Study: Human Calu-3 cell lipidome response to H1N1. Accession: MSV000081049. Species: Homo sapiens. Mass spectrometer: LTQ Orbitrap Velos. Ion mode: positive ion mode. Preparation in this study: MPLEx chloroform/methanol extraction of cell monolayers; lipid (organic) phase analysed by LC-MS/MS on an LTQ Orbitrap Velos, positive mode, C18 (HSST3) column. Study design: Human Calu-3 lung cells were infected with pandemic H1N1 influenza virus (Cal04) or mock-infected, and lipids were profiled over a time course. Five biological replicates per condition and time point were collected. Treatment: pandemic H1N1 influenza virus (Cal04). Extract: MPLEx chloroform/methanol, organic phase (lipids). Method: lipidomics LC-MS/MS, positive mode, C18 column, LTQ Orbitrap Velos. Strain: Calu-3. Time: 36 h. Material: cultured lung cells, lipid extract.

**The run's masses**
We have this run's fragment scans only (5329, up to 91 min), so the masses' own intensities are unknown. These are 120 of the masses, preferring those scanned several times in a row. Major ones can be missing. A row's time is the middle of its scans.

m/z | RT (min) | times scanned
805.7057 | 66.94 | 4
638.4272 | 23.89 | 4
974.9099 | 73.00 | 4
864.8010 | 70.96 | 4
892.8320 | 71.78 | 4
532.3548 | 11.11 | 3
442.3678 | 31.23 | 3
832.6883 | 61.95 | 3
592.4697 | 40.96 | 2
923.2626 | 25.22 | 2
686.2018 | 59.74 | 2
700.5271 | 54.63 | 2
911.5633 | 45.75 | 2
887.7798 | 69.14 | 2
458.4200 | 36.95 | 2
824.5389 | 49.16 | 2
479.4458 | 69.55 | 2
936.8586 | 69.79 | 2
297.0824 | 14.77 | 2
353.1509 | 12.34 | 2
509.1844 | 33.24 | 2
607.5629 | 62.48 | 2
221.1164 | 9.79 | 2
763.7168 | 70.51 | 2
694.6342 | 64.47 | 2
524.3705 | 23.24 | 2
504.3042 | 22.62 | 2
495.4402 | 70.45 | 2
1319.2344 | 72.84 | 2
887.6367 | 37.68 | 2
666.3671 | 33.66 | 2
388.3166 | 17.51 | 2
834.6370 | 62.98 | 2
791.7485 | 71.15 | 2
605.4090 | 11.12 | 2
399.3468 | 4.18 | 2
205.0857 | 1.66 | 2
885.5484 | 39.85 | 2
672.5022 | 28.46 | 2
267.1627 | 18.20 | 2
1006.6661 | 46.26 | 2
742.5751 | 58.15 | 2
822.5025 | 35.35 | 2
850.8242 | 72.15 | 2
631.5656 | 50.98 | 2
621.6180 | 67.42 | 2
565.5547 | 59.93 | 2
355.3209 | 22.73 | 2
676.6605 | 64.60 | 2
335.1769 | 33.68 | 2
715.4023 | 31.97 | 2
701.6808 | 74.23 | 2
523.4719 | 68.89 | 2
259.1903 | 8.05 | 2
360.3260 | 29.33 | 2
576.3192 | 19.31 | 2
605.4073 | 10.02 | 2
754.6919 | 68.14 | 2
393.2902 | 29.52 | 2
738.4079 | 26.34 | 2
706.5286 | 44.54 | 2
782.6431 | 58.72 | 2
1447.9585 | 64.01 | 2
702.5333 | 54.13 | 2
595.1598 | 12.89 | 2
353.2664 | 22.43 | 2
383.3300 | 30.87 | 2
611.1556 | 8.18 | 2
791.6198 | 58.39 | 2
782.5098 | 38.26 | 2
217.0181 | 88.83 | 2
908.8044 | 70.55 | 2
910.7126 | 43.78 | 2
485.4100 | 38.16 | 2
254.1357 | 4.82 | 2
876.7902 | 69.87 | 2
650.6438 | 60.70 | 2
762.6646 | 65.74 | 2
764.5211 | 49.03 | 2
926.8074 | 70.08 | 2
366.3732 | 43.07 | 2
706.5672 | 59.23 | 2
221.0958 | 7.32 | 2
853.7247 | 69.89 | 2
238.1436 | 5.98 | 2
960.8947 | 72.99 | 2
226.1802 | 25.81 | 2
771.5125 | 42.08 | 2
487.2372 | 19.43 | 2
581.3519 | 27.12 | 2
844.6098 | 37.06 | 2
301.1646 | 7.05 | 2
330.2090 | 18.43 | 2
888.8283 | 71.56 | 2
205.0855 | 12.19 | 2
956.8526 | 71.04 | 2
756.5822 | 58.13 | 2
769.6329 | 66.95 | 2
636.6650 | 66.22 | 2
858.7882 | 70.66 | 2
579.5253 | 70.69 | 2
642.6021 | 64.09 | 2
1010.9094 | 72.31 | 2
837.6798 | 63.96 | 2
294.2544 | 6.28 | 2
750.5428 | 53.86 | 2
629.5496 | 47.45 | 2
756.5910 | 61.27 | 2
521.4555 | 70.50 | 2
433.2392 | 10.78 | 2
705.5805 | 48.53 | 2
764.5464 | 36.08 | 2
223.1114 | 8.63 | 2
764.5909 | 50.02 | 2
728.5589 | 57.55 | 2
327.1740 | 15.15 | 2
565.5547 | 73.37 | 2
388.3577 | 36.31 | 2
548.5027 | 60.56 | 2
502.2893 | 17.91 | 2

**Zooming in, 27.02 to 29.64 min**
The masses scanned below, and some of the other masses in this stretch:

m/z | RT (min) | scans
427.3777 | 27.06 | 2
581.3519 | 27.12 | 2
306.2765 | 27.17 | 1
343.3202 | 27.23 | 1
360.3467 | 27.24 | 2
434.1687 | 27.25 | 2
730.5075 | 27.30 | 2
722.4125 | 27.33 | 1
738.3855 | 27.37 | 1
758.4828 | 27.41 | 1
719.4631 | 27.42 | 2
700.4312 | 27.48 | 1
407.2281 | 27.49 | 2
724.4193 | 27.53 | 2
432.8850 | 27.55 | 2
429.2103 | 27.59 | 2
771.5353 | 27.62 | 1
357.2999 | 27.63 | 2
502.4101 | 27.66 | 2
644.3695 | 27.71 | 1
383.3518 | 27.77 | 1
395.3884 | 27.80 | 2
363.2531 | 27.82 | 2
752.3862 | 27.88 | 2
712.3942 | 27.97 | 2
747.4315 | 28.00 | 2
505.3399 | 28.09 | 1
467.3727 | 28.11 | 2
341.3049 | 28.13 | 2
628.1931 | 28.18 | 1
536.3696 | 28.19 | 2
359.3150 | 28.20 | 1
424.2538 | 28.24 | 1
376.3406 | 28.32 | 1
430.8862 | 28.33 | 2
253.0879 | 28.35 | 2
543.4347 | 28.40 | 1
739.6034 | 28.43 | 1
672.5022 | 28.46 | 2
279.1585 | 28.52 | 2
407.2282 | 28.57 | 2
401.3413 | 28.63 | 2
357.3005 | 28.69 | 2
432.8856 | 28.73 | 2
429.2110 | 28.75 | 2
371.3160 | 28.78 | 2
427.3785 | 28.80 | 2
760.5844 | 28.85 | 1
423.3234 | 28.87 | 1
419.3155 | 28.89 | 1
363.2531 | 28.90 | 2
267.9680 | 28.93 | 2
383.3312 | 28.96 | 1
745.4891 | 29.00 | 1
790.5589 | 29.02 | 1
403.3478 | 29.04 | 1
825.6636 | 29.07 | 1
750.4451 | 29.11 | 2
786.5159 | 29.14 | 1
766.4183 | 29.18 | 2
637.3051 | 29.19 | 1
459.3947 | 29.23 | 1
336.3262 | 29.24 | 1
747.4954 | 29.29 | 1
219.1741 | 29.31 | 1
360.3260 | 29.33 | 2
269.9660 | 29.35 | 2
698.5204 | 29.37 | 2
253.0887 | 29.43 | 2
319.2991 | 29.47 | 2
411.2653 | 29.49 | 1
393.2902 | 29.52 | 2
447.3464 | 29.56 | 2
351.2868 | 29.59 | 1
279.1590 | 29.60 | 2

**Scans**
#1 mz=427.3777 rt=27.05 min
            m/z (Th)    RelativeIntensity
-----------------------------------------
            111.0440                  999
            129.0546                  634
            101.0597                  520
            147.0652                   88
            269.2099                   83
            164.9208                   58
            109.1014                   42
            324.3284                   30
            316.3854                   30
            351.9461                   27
C26H51O4+; most likely C26H50O4 as [M+H]+. No structure assigned. Likely class: Fatty Acyls.
Chance of each structure for C26H50O4 [M+H]+: 21% bis(8-methylnonyl) hexanedioate, CC(C)CCCCCCCOC(=O)CCCCC(=O)OCCCCCCCC(C)C; 8% didecyl hexanedioate, CCCCCCCCCCOC(=O)CCCCC(=O)OCCCCCCCCCC; 3% bis(5-methyl-2-propan-2-ylhexyl) hexanedioate, CC(C)CCC(COC(=O)CCCCC(=O)OCC(CCC(C)C)C(C)C)C(C)C; 68% something else
Fragment ions: 101.0597 C5H9O2+; 109.1014 C8H13+; 111.0440 C6H7O2+; 129.0546 C6H9O3+; 147.0652 C6H11O4+; 269.2099 C16H29O3+ (C10H22O lost)

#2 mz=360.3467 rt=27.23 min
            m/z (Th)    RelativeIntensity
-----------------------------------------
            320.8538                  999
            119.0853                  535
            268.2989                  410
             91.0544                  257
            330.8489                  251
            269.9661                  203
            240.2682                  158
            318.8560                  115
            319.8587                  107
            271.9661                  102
Ion formula probably C21H46NO3+. A better scan would help confirm this.

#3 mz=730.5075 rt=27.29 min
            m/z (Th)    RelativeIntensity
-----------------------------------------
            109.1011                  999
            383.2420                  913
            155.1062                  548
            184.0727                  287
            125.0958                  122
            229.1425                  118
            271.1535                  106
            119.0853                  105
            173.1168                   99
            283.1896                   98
Tentative formulas, best first: C39H72NO11+ 0.21. Small ions: 119.0853 C9H11+, 109.1011 C8H13+.

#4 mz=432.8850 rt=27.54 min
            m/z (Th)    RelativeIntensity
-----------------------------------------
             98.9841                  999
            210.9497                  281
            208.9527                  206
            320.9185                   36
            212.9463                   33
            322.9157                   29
Likely inorganic or metal-containing ion.

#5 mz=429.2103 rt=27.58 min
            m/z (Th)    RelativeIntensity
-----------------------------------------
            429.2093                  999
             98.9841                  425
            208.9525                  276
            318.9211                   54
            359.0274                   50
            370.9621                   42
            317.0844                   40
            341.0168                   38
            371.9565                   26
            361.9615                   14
C20H38NaO4S2+; most likely C20H38O4S2 as [M+Na]+. No structure assigned. This ion alone may not settle the call.
Fragment ions: 317.0844 C12H22NaO4S2+ (C8H16 lost); 429.2093 C20H38NaO4S2+ (precursor)

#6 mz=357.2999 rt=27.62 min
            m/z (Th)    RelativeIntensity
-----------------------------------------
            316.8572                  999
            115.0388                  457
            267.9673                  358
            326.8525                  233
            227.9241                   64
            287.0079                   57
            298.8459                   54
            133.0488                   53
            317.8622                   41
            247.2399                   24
Ion formula probably C21H41O4+. Much of the strong signal is not assigned to this ion.

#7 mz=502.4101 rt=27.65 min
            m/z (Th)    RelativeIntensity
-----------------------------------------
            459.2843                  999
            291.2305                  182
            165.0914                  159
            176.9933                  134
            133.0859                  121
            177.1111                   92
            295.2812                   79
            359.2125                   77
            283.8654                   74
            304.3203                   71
Small ions: 165.0914 C10H13O2+, 133.0859 C6H13O3+.

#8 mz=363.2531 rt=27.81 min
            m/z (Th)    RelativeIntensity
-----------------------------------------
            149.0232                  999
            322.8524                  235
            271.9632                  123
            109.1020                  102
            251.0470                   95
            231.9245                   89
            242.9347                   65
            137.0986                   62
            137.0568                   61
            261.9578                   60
[M+H]+ of C22H34O4; a weak lead is Diheptyl phthalate, CCCCCCCOC(=O)c1ccccc1C(=O)OCCCCCCC or something close to it. Likely class: Benzene and substituted derivatives. A better scan would help confirm this.
Chance of each structure for C22H34O4 [M+H]+: 18% Diheptyl phthalate, CCCCCCCOC(=O)c1ccccc1C(=O)OCCCCCCC; 6% Diisoheptyl phthalate, CC(C)CCCCOC(=O)c1ccccc1C(=O)OCCCCC(C)C; 3% 2-tetradecoxycarbonylbenzoic acid, CCCCCCCCCCCCCCOC(=O)c1ccccc1C(=O)O; 3% diheptan-3-yl benzene-1,2-dicarboxylate, CCCCC(CC)OC(=O)c1ccccc1C(=O)OC(CC)CCCC; 3% 2-(12-methyltridecoxycarbonyl)benzoic acid, CC(C)CCCCCCCCCCCOC(=O)c1ccccc1C(=O)O; 67% something else
Fragment ions: 109.1020 C8H13+; 149.0232 C8H5O3+

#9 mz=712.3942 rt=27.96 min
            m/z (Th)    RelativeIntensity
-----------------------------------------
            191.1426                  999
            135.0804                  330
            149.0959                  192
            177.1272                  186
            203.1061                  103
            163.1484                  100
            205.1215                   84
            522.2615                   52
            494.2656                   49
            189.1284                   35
Small ions: 163.1484 C12H19+, 135.0804 C9H11O+.

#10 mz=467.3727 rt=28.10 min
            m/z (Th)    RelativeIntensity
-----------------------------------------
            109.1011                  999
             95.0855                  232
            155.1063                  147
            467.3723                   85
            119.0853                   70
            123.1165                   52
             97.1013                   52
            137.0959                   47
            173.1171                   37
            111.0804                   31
Ion formula probably C28H51O5+.
Fragment ions: 95.0855 C7H11+; 97.1013 C7H13+; 109.1011 C8H13+; 119.0853 C9H11+; 123.1165 C9H15+; 137.0959 C9H13O+; 155.1063 C9H15O2+; 467.3723 C28H51O5+ (precursor)

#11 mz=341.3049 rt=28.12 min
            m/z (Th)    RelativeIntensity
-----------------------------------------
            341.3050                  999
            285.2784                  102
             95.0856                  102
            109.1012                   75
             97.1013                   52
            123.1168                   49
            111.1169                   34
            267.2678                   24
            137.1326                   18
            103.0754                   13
Ion formula C21H41O3+; adduct and structure open. Likely class: Glycerolipids.
Fragment ions: 95.0856 C7H11+; 97.1013 C7H13+; 103.0754 C5H11O2+; 109.1012 C8H13+; 111.1169 C8H15+; 123.1168 C9H15+; 137.1326 C10H17+; 267.2678 C18H35O+ (C3H6O2 lost); 285.2784 C18H37O2+ (C3H4O lost); 341.3050 C21H41O3+ (precursor)

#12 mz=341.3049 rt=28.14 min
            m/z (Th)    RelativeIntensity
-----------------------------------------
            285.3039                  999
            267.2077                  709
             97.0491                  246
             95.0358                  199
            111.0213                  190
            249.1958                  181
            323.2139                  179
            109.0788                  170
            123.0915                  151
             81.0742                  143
Ion formula probably C21H41O3+. A better scan would help confirm this.

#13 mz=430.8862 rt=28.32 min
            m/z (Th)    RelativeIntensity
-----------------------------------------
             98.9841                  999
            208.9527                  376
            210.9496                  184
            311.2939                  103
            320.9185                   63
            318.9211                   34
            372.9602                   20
Likely inorganic or metal-containing ion.

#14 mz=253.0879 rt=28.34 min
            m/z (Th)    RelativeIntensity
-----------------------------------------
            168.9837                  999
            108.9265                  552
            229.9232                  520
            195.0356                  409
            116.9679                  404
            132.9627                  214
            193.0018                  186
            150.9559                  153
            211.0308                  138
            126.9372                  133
No confident match or formula.

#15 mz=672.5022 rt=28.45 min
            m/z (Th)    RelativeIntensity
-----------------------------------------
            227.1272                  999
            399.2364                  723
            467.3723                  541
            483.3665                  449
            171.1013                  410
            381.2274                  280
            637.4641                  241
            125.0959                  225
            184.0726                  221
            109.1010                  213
Ion formula probably C37H70NO9+.
Fragment ions: 109.1010 C8H13+; 125.0959 C8H13O+; 171.1013 C9H15O3+; 227.1272 C12H19O4+; 399.2364 C21H35O7+; 467.3723 C28H51O5+; 483.3665 C28H51O6+ (C9H19NO3 lost); 637.4641 C37H65O8+ (H2O + NH3 lost)

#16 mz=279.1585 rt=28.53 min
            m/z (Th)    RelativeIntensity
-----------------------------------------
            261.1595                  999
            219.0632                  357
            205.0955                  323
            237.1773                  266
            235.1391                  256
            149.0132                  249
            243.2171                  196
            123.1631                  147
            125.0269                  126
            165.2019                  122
Ion formula C16H23O4+; adduct and structure open. A better scan would help confirm this. Much of the strong signal is not assigned to this ion.

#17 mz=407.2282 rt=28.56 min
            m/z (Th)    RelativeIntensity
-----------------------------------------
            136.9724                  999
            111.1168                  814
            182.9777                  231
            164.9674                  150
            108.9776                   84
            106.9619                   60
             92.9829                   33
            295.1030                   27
C20H39O4S2+; most likely C20H38O4S2 as [M+H]+. No structure assigned.
Chance of each structure for C20H38O4S2 [M+H]+: 14% CCCCC(CC)COC(=O)CSSCC(=O)OCC(CC)CCCC; 12% CC(C)CCCCCOC(=O)CSSCC(=O)OCCCCCC(C)C; 6% octyl 2-[(2-octoxy-2-oxoethyl)disulfanyl]acetate, CCCCCCCCOC(=O)CSSCC(=O)OCCCCCCCC; 68% something else
Fragment ions: 106.9619 C2H3OS2+; 108.9776 C2H5OS2+; 111.1168 C8H15+; 136.9724 C3H5O2S2+; 164.9674 C4H5O3S2+; 182.9777 C4H7O4S2+

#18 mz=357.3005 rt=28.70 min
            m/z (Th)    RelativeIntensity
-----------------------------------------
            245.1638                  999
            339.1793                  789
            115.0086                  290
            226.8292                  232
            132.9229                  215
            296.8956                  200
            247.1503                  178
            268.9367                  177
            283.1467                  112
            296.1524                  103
Ion formula probably C21H41O4+. A better scan would help confirm this. Much of the strong signal is not assigned to this ion.

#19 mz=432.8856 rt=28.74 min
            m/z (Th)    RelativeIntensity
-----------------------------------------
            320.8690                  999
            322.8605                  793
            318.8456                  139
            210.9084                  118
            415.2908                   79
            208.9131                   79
Likely inorganic or metal-containing ion.

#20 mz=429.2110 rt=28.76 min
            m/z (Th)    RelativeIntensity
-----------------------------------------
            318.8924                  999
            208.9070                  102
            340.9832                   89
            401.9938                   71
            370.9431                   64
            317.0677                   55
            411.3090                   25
Ion formula probably C20H38NaO4S2+. This ion alone may not settle the call. Much of the strong signal is not assigned to this ion.

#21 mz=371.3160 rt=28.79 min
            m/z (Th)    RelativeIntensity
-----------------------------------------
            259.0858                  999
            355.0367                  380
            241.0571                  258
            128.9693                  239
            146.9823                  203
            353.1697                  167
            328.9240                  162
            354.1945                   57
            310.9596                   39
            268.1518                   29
Ion formula C22H43O4+; adduct and structure open. A better scan would help confirm this. Much of the strong signal is not assigned to this ion.

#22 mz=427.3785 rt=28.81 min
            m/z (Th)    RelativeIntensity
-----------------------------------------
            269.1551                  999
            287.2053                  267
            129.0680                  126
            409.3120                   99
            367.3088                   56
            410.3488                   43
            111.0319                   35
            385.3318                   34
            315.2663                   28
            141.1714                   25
Ion formula C26H51O4+; adduct and structure open. A better scan would help confirm this. Much of the strong signal is not assigned to this ion.

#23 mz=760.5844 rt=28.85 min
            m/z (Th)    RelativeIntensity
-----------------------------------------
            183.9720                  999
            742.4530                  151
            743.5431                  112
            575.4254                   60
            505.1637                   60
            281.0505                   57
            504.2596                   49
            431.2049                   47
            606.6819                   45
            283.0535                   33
Ion formula probably C42H83NO8P+. Much of the strong signal is not assigned to this ion.

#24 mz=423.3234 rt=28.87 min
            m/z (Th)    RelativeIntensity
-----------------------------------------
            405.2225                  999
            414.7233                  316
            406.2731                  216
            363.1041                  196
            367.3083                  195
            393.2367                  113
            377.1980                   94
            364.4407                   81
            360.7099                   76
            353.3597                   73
Ion formula probably C27H44NaO2+. This ion alone may not settle the call. Much of the strong signal is not assigned to this ion.

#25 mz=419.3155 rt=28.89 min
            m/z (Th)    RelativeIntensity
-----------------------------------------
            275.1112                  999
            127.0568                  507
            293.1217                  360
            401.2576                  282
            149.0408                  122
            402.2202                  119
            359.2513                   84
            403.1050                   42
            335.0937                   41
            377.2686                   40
Ion formula C26H43O4+; adduct and structure open. A better scan would help confirm this. Much of the strong signal is not assigned to this ion.

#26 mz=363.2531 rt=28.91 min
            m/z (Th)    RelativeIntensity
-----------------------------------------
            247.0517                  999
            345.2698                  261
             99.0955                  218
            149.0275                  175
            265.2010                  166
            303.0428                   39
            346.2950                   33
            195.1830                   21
Ion formula C22H35O4+; adduct and structure open. A better scan would help confirm this. Much of the strong signal is not assigned to this ion.

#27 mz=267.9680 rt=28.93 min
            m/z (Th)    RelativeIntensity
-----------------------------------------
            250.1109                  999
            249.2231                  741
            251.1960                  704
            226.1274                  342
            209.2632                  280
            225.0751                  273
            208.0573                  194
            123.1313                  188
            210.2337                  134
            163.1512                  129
Likely inorganic or metal-containing ion. A better scan would help confirm this.

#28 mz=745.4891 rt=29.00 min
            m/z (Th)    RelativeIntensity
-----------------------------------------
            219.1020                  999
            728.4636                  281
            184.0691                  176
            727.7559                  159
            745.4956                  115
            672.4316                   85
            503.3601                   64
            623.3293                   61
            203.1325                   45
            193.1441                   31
C44H65N4O6+; most likely C44H61N3O6 as [M+NH4]+. No structure assigned. This ion alone may not settle the call.
Fragment ions: 219.1020 C13H15O3+; 728.4636 C44H62N3O6+ (NH3 lost); 745.4956 C44H65N4O6+ (precursor)

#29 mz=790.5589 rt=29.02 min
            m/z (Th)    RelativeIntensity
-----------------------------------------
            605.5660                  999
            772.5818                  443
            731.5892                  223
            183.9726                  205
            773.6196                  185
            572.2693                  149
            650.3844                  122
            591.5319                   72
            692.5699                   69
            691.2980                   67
Ion formula probably C42H81NO10P+.

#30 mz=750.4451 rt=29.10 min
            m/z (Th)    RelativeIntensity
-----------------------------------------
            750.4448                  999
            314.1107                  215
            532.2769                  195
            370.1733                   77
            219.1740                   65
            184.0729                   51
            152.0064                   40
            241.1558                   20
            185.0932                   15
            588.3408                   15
C44H61N3NaO6+; most likely C44H61N3O6 as [M+Na]+. No structure assigned.
Chance of each structure for C44H61N3O6 [M+Na]+: 24% CC(C)(C)c1cc(Cn2c(=O)n(Cc3cc(C(C)(C)C)c(O)c(C(C)(C)C)c3)c(=O)n(Cc3cc(C(C)(C)C)c(O)c(C(C)(C)C)c3)c2=O)ccc1O; 3% CCCCc1cc(O)ccc1Cn1c(=O)n(Cc2cc(CCCC)c(O)c(CCCC)c2)c(=O)n(Cc2cc(CCCC)c(O)c(CCCC)c2)c1=O; 73% something else
Fragment ions: 152.0064 C3H3N3NaO3+; 185.0932 C11H14NaO+; 219.1740 C15H23O+; 314.1107 C14H17N3NaO4+; 370.1733 C18H25N3NaO4+; 532.2769 C29H39N3NaO5+; 750.4448 C44H61N3NaO6+ (precursor)

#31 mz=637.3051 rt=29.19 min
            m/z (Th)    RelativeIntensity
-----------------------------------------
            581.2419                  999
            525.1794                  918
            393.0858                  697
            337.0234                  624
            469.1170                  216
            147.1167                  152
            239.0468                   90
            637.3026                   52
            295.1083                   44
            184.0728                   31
Ion formula probably C33H51O8P2+.
Chance of each structure for C33H50O8P2 [M+H]+: 28% CC(C)(C)c1ccc(OP2(=O)OCC3(CO2)COP(=O)(Oc2ccc(C(C)(C)C)cc2C(C)(C)C)OC3)c(C(C)(C)C)c1; 72% something else
Fragment ions: 147.1167 C11H15+; 239.0468 C11H12O4P+; 337.0234 C11H15O8P2+; 393.0858 C15H23O8P2+; 469.1170 C21H27O8P2+ (C12H24 lost); 525.1794 C25H35O8P2+ (C8H16 lost); 581.2419 C29H43O8P2+ (C4H8 lost); 637.3026 C33H51O8P2+ (precursor)

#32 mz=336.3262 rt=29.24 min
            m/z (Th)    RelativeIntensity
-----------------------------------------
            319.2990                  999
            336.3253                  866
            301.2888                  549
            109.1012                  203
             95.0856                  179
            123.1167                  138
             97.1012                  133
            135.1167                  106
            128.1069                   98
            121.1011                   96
Ion formula C22H42NO+; adduct and structure open.
Fragment ions: 95.0856 C7H11+; 97.1012 C7H13+; 109.1012 C8H13+; 121.1011 C9H13+; 123.1167 C9H15+; 128.1069 C7H14NO+; 135.1167 C10H15+; 301.2888 C22H37+ (H2O + NH3 lost); 319.2990 C22H39O+ (NH3 lost); 336.3253 C22H42NO+ (precursor)

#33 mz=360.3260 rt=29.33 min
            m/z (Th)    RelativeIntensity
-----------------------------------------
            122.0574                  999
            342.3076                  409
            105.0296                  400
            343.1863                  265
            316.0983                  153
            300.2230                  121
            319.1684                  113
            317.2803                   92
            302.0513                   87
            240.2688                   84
Ion formula C24H42NO+; adduct and structure open. A better scan would help confirm this.

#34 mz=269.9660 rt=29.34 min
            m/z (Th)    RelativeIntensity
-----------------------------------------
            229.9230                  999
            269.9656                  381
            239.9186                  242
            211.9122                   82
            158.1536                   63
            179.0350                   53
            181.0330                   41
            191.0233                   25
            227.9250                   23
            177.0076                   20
Likely inorganic or metal-containing ion.

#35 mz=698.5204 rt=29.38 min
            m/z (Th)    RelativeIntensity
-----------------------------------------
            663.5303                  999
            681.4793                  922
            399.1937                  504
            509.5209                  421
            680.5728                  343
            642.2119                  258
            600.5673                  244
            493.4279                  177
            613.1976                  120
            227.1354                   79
Ion formula probably C39H72NO9+. A better scan would help confirm this. Much of the strong signal is not assigned to this ion.

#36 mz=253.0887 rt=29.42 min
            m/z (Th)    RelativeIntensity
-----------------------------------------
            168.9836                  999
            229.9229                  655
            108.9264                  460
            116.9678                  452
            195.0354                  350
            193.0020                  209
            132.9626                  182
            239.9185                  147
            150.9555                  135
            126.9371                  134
No annotation.

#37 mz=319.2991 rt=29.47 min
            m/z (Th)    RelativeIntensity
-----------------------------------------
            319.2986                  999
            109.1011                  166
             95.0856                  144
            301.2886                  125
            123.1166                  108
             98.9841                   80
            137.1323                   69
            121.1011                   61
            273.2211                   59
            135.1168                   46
Ion formula C22H39O+; adduct and structure open. Likely class: Fatty Acyls.
Fragment ions: 95.0856 C7H11+; 109.1011 C8H13+; 121.1011 C9H13+ (C13H26O lost); 123.1166 C9H15+ (C13H24O lost); 135.1168 C10H15+ (C12H24O lost); 137.1323 C10H17+ (C12H22O lost); 301.2886 C22H37+ (H2O lost); 319.2986 C22H39O+ (precursor)

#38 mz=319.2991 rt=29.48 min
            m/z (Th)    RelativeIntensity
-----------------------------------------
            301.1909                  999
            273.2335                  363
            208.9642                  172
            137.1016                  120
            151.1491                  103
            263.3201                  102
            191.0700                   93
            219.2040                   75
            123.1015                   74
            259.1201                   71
Ion formula C22H39O+; adduct and structure open. A better scan would help confirm this. Much of the strong signal is not assigned to this ion.

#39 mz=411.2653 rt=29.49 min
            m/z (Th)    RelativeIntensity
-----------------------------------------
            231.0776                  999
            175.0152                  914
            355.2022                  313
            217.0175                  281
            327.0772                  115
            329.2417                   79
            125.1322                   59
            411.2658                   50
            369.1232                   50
Ion formula probably C23H40O4P+.
Chance of each structure for C23H39O4P [M+H]+: 16% CCCCOP(=O)(OCCCC)Oc1ccc(C2CCC(CCC)CC2)cc1 (in silico); 84% something else
Fragment ions: 125.1322 C9H17+; 175.0152 C6H8O4P+; 231.0776 C10H16O4P+ (C13H24 lost); 355.2022 C19H32O4P+ (C4H8 lost); 411.2658 C23H40O4P+ (precursor)

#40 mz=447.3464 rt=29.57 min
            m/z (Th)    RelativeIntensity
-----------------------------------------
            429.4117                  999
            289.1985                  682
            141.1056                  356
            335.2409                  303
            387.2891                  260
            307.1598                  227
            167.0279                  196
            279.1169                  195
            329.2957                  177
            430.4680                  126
Ion formula probably C28H47O4+. Much of the strong signal is not assigned to this ion.

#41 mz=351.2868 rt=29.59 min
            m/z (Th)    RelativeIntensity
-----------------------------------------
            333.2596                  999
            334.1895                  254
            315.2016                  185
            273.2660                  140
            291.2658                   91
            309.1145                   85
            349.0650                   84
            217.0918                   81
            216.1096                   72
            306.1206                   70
Ion formula probably C20H40NaO3+. A better scan would help confirm this.

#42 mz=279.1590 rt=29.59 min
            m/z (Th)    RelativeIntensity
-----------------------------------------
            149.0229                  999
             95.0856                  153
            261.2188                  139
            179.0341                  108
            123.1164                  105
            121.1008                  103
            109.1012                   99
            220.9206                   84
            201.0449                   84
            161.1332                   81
C16H23O4+; most likely C16H22O4 as [M+H]+. No structure assigned. Likely class: Benzene and substituted derivatives.
Chance of each structure for C16H22O4 [M+H]+: 9% Dibutyl phthalate, CCCCOC(=O)c1ccccc1C(=O)OCCCC; 3% Diisobutyl phthalate, CC(C)COC(=O)c1ccccc1C(=O)OCC(C)C; 3% Octyl hydrogen phthalate, CCCCCCCCOC(=O)c1ccccc1C(=O)O; 85% something else
Fragment ions: 95.0856 C7H11+ (C9H12O4 lost); 109.1012 C8H13+ (C8H10O4 lost); 121.1008 C9H13+ (C7H10O4 lost); 123.1164 C9H15+ (C7H8O4 lost); 149.0229 C8H5O3+ (C8H18O lost); 161.1332 C12H17+ (C4H6O4 lost); 179.0341 C9H7O4+ (C7H16 lost)

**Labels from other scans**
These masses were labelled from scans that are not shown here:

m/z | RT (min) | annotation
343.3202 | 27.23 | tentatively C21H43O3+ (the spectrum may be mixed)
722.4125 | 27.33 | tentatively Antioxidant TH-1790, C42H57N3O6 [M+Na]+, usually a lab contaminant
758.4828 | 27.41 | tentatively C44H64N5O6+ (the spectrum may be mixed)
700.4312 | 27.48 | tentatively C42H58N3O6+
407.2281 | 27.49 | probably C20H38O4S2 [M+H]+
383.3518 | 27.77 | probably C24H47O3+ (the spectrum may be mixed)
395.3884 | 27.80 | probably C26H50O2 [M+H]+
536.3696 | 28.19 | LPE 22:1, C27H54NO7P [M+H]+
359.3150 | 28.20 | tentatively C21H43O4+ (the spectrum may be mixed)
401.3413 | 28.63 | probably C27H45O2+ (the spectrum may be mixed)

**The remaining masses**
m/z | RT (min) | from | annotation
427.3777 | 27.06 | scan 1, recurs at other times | probably C26H50O4 [M+H]+ (perhaps background, or a peak's tail)
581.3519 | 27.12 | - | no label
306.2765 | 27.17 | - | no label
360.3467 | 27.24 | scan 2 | tentatively C21H46NO3+
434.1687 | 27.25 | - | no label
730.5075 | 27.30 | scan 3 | no label
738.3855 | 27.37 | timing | probably [M+K]+ of the molecule that gives 722.4125 (tentatively Antioxidant TH-1790), usually a lab contaminant
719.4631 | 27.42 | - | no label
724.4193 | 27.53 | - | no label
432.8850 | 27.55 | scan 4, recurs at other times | probably an inorganic or metal-containing ion (perhaps background, or a peak's tail)
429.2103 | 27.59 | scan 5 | probably C20H38O4S2 [M+Na]+
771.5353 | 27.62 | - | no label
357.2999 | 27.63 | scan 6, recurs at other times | tentatively C21H41O4+ (the spectrum may be mixed) (perhaps background, or a peak's tail)
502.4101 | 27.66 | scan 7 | no label
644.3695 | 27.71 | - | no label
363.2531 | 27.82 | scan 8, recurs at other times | tentatively Diheptyl phthalate or an isomer, C22H34O4 [M+H]+, usually a lab contaminant (perhaps background, or a peak's tail)
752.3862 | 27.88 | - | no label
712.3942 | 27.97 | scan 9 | no label
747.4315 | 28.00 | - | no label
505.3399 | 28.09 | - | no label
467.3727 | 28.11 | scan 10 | tentatively C28H51O5+
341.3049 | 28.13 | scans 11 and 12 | C21H41O3+
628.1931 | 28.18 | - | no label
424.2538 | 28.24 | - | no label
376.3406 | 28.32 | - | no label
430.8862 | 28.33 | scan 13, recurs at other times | probably an inorganic or metal-containing ion (perhaps background, or a peak's tail)
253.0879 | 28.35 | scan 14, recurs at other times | no label (perhaps background, or a peak's tail)
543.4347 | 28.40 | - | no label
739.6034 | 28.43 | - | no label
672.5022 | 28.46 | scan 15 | tentatively C37H70NO9+
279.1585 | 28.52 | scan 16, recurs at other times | probably C16H23O4+ (the spectrum may be mixed) (perhaps background, or a peak's tail)
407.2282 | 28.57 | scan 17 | probably C20H38O4S2 [M+H]+
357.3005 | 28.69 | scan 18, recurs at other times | tentatively C21H41O4+ (the spectrum may be mixed) (perhaps background, or a peak's tail)
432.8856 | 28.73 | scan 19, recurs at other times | probably an inorganic or metal-containing ion (perhaps background, or a peak's tail)
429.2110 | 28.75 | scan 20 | tentatively C20H38NaO4S2+ (the spectrum may be mixed)
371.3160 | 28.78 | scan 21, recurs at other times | probably C22H43O4+ (the spectrum may be mixed) (perhaps background, or a peak's tail)
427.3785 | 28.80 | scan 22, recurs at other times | probably C26H51O4+ (the spectrum may be mixed) (perhaps background, or a peak's tail)
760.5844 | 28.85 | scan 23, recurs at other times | tentatively C42H83NO8P+ (the spectrum may be mixed) (perhaps background, or a peak's tail)
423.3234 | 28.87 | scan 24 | tentatively C27H44NaO2+ (the spectrum may be mixed)
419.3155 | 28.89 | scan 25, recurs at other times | probably C26H43O4+ (the spectrum may be mixed) (perhaps background, or a peak's tail)
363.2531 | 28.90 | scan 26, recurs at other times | probably C22H35O4+ (the spectrum may be mixed) (perhaps background, or a peak's tail)
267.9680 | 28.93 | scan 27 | probably an inorganic or metal-containing ion
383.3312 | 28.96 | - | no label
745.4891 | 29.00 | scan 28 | probably C44H61N3O6 [M+NH4]+
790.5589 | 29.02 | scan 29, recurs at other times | tentatively C42H81NO10P+ (perhaps background, or a peak's tail)
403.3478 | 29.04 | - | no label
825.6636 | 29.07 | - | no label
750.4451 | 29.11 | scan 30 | probably C44H61N3O6 [M+Na]+
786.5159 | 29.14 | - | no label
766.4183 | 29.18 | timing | probably [M+K]+ of the molecule that gives 750.4451 (C44H61N3O6)
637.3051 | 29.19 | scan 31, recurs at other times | tentatively C33H51O8P2+ (perhaps background, or a peak's tail)
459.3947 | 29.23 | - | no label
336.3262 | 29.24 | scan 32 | C22H42NO+
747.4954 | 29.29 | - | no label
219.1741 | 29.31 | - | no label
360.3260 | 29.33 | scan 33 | probably C24H42NO+
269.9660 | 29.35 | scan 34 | probably an inorganic or metal-containing ion
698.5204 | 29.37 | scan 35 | tentatively C39H72NO9+ (the spectrum may be mixed)
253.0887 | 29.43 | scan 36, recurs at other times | no label (perhaps background, or a peak's tail)
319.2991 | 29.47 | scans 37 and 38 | C22H39O+
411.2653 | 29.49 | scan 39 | tentatively C23H40O4P+
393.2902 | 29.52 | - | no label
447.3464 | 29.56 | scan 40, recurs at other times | tentatively C28H47O4+ (the spectrum may be mixed) (perhaps background, or a peak's tail)
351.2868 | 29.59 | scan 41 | tentatively C20H40NaO3+
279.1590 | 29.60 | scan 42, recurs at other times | probably C16H22O4 [M+H]+ (perhaps background, or a peak's tail)

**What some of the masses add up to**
- At 27.33 min, 2 masses probably come from one molecule, tentatively Antioxidant TH-1790 (C42H57N3O6), usually a lab contaminant: 722.4125 [M+Na]+ and 738.3855 [M+K]+.
- At 29.11 min, 2 masses probably come from one molecule, C44H61N3O6: 750.4451 [M+Na]+ and 766.4183 [M+K]+.